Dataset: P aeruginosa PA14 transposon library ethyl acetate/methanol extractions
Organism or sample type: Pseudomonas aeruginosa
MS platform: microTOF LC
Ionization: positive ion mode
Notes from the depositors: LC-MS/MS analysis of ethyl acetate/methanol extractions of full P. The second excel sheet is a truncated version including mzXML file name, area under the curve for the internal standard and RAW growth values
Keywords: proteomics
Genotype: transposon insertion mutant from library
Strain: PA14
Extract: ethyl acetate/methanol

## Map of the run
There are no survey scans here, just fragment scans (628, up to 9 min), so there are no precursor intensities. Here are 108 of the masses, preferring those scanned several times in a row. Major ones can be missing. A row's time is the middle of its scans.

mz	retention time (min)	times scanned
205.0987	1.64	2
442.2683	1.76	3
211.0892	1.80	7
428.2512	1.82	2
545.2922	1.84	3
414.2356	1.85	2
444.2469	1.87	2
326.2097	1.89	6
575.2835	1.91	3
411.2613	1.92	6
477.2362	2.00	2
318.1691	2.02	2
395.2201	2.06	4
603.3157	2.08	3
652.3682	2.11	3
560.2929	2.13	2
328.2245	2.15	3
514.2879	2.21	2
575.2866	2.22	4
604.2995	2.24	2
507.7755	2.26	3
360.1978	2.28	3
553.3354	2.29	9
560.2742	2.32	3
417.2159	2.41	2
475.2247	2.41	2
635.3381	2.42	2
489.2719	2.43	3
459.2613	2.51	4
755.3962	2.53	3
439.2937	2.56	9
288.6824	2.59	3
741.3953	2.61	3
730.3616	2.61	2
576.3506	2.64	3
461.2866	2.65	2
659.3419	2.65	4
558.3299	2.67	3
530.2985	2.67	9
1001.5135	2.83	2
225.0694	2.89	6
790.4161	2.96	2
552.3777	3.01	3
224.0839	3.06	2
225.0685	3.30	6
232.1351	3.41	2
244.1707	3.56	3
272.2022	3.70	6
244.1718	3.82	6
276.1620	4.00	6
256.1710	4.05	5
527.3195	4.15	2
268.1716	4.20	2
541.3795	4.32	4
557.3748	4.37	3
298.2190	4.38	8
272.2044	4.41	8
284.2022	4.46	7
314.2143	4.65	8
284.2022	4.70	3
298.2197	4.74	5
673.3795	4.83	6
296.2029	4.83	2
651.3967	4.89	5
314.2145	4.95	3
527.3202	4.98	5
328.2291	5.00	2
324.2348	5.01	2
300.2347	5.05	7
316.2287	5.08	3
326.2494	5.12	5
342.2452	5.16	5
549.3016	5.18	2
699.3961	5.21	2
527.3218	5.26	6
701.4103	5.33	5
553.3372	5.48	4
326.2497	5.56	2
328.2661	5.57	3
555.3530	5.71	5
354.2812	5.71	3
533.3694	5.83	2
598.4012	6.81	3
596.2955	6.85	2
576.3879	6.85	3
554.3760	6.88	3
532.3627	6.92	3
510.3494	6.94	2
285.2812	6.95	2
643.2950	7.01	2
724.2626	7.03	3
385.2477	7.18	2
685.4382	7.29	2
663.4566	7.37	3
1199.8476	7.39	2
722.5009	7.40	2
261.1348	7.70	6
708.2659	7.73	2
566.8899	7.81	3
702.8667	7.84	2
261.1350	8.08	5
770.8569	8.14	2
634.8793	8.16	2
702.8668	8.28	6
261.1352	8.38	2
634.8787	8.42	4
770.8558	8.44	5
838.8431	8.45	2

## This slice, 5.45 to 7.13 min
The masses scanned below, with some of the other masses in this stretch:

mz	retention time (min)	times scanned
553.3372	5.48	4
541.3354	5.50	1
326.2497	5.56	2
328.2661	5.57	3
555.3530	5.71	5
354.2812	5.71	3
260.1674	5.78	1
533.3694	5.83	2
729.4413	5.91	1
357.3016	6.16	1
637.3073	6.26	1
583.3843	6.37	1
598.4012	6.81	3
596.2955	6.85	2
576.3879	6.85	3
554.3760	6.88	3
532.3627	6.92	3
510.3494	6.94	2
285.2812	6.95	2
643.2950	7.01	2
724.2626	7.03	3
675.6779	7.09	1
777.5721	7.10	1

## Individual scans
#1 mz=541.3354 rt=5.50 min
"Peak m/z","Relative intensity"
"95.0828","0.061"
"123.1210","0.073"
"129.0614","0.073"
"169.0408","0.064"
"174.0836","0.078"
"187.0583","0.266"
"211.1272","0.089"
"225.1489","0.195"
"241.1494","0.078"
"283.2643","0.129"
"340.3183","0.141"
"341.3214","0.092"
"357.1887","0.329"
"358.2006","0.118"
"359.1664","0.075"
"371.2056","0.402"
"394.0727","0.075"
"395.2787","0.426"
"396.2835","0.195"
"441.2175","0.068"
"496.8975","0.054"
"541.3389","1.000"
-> Best ion formula, uncertain: C27H50NaO9+.
Chance of each structure for C27H50O9 [M+Na]+:
- CCCCCCCC(CC(=O)OC(CCCCCCC)CC(=O)O)OCC1OC(C)C(O)C(O)C1O 14%
- CCCCCCCC(COC1OC(C)C(O)C(O)C1O)CC(=O)OC(CCCCCCC)CC(=O)O 9%
- something else 77%
Peak assignments:
- 225.1489: C13H21O3+
- 283.2643: C18H35O2+
- 541.3389: C27H50NaO9+ (precursor)

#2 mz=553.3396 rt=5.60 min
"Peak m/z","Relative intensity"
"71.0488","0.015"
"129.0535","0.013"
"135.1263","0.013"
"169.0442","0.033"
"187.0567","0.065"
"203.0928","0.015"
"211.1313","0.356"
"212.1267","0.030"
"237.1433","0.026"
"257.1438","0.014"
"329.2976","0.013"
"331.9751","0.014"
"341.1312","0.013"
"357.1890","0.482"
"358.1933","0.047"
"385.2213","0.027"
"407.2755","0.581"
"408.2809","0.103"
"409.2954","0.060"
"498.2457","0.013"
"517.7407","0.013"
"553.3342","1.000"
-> C28H50NaO9+; most likely C28H50O9 as [M+Na]+. No structure assigned. Class: Fatty Acyls.
Chance of each structure for C28H50O9 [M+Na]+:
- CCCCCCC=CCC(CC(=O)OC(CCCCCCC)CC(=O)O)OC1OC(C)C(O)C(O)C1O 12%
- CCCCCCCC=CC(CC(=O)O)OC(=O)CC(CCCCCCC)OC1OC(C)C(O)C(O)C1O (in silico) 11%
- something else 77%
Peak assignments:
- 187.0567: C6H12NaO5+
- 237.1433: C12H22NaO3+
- 407.2755: C22H40NaO5+ (C6H10O4 lost)
- 553.3342: C28H50NaO9+ (precursor)

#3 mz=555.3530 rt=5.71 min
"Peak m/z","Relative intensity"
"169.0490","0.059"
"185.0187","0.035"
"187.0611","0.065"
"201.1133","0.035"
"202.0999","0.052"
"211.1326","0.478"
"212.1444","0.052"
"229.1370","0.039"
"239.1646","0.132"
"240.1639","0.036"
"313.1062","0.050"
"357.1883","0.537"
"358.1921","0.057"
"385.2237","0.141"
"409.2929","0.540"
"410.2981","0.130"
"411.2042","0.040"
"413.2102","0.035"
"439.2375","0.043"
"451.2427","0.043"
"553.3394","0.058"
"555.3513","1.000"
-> Tentatively CCCCCCCCCC(CC(=O)O)OC(=O)CC(CCCCCCC)OC1OC(C)C(O)C(O)C1O or a related isomer (C28H52O9, [M+Na]+). Class: Fatty Acyls.
Chance of each structure for C28H52O9 [M+Na]+:
- CCCCCCCCCC(CC(=O)O)OC(=O)CC(CCCCCCC)OC1OC(C)C(O)C(O)C1O 41%
- CCCCCCCCCC(CC(=O)OC(CCCCCCC)CC(=O)O)OC1OC(C)C(O)C(O)C1O 14%
- something else 45%
Peak assignments:
- 187.0611: C8H11O5+
- 201.1133: C10H17O4+
- 239.1646: C14H23O3+
- 409.2929: C22H42NaO5+ (C6H10O4 lost)
- 413.2102: C19H34NaO8+ (C9H18O lost)
- 555.3513: C28H52NaO9+ (precursor)

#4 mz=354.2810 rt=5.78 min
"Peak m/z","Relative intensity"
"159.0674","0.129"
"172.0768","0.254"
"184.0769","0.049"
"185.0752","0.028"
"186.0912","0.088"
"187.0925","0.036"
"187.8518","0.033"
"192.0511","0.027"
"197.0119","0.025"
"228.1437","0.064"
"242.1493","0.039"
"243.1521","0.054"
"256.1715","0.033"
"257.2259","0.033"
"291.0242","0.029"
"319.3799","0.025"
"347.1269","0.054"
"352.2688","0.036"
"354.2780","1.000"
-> Best ion formula, uncertain: C24H36NO+. This scan alone may not settle the call.
Chance of each structure for C24H35NO [M+H]+:
- 1-methyl-2-[(Z)-tetradec-3-enyl]quinolin-4-one, CCCCCCCCCCC=CCCc1cc(=O)c2ccccc2n1C 11%
- 1-methyl-2-[(Z)-tetradec-4-enyl]quinolin-4-one, CCCCCCCCCC=CCCCc1cc(=O)c2ccccc2n1C 7%
- 1-methyl-2-[(Z)-tetradec-5-enyl]quinolin-4-one, CCCCCCCCC=CCCCCc1cc(=O)c2ccccc2n1C 4%
- CCCCCC=CCCCCCCCCc1cc(=O)c2ccccc2[nH]1 (in silico) 3%
- something else 75%
Peak assignments:
- 172.0768: C11H10NO+ (C13H26 lost)
- 184.0769: C12H10NO+ (C12H26 lost)
- 186.0912: C12H12NO+ (C12H24 lost)
- 256.1715: C17H22NO+ (C7H14 lost)
- 257.2259: C19H29+ (C5H7NO lost)
- 354.2780: C24H36NO+ (precursor)

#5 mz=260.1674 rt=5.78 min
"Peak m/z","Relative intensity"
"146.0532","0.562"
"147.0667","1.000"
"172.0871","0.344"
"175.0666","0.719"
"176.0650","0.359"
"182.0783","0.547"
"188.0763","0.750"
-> Tentatively 2-heptyl-3-hydroxy-4(1H)-Quinolone, CCCCCCCc1nc2ccccc2c(O)c1O (C16H21NO2, [M+H]+).

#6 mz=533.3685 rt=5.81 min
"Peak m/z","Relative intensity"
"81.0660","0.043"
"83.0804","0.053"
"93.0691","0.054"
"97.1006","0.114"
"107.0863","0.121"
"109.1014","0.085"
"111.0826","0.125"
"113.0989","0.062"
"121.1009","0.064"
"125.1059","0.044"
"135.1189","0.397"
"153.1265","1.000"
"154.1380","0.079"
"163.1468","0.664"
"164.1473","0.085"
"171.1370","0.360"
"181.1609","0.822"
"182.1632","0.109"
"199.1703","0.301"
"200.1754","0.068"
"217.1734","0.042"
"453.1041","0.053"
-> C28H53O9+; most likely C28H52O9 as [M+H]+. No structure assigned.
Peak assignments:
- 93.0691: C7H9+
- 97.1006: C7H13+
- 107.0863: C8H11+
- 109.1014: C8H13+
- 121.1009: C9H13+
- 153.1265: C10H17O+
- 163.1468: C12H19+
- 171.1370: C10H19O2+
- 199.1703: C12H23O2+

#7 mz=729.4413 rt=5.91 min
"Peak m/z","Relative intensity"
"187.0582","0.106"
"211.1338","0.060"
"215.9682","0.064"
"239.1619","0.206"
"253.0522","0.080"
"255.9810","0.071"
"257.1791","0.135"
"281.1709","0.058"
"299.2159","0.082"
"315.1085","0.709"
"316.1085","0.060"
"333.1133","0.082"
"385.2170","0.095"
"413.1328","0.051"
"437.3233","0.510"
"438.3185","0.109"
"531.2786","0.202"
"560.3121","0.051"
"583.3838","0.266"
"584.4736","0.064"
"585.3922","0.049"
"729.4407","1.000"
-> C36H66NaO13+; most likely C36H66O13 as [M+Na]+. No structure assigned. This scan alone may not settle the call.
Chance of each structure for C36H66O13 [M+Na]+:
- CCCCCCCCCC(CC(=O)O)OC(=O)CC(CCCCCCCCC)OC1OC(C)C(O)C(O)C1OC1OC(C)C(O)C(O)C1O 35%
- something else 65%
Peak assignments:
- 211.1338: C12H19O3+
- 281.1709: C14H26NaO4+
- 299.2159: C15H32NaO4+
- 413.1328: C15H25O13+
- 585.3922: C30H58NaO9+ (C6H8O4 lost)
- 729.4407: C36H66NaO13+ (precursor)

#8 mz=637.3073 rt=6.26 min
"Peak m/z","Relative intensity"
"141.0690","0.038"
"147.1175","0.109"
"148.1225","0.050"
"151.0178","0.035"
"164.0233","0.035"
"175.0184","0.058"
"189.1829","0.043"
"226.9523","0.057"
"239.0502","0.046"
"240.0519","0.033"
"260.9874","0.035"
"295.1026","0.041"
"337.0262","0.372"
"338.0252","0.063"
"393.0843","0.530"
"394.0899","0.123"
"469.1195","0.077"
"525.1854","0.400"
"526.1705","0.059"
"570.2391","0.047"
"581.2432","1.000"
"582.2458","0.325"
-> Best ion formula, uncertain: C33H51O8P2+.
Chance of each structure for C33H50O8P2 [M+H]+:
- CC(C)(C)c1ccc(OP2(=O)OCC3(CO2)COP(=O)(Oc2ccc(C(C)(C)C)cc2C(C)(C)C)OC3)c(C(C)(C)C)c1 47%
- something else 53%
Peak assignments:
- 147.1175: C11H15+
- 189.1829: C11H25O2+
- 226.9523: C4H5O7P2+
- 393.0843: C15H23O8P2+
- 469.1195: C21H27O8P2+ (C12H24 lost)
- 525.1854: C25H35O8P2+ (C8H16 lost)
- 581.2432: C29H43O8P2+ (C4H8 lost)

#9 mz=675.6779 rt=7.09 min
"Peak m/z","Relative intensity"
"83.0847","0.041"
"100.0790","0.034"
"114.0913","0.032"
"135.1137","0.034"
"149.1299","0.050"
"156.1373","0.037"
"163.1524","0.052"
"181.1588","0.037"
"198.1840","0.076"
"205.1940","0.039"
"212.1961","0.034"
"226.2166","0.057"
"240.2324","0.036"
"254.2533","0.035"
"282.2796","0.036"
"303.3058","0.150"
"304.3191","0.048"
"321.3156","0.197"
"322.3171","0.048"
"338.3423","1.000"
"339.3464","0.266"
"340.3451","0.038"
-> Composition C44H87N2O2+; not identified further. Class: Fatty Acyls.
Peak assignments:
- 83.0847: C6H11+
- 149.1299: C6H17N2O2+
- 198.1840: C12H24NO+
- 226.2166: C14H28NO+
- 303.3058: C22H39+
- 321.3156: C22H41O+
- 338.3423: C22H44NO+

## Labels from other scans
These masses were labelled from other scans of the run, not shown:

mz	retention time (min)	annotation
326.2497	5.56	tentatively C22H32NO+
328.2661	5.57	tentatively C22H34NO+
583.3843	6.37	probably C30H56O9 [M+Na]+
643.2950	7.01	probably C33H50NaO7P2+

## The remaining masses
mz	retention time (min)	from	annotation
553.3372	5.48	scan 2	probably C28H50O9 [M+Na]+
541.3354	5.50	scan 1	tentatively C27H50NaO9+
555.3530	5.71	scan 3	tentatively CCCCCCCCCC(CC(=O)O)OC(=O)CC(CCCCCCC)OC1OC(C)C(O)C(O)C1O or an isomer, C28H52O9 [M+Na]+
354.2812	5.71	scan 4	tentatively C24H36NO+
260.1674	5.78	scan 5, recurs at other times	tentatively 2-heptyl-3-hydroxy-4(1H)-Quinolone, C16H21NO2 [M+H]+ (perhaps background, or a peak's tail)
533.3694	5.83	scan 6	probably C28H52O9 [M+H]+
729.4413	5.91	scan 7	probably C36H66O13 [M+Na]+
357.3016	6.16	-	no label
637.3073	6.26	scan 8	tentatively C33H51O8P2+
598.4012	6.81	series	likely an ethoxylated polymer, one of a series 44.026 Da apart in neutral mass
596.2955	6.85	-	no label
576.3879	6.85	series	likely an ethoxylated polymer, one of a series 44.026 Da apart in neutral mass
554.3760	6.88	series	likely an ethoxylated polymer, one of a series 44.026 Da apart in neutral mass
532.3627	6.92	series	likely an ethoxylated polymer, one of a series 44.026 Da apart in neutral mass
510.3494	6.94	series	likely an ethoxylated polymer, one of a series 44.026 Da apart in neutral mass
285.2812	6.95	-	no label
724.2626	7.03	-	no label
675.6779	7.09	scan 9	C44H87N2O2+
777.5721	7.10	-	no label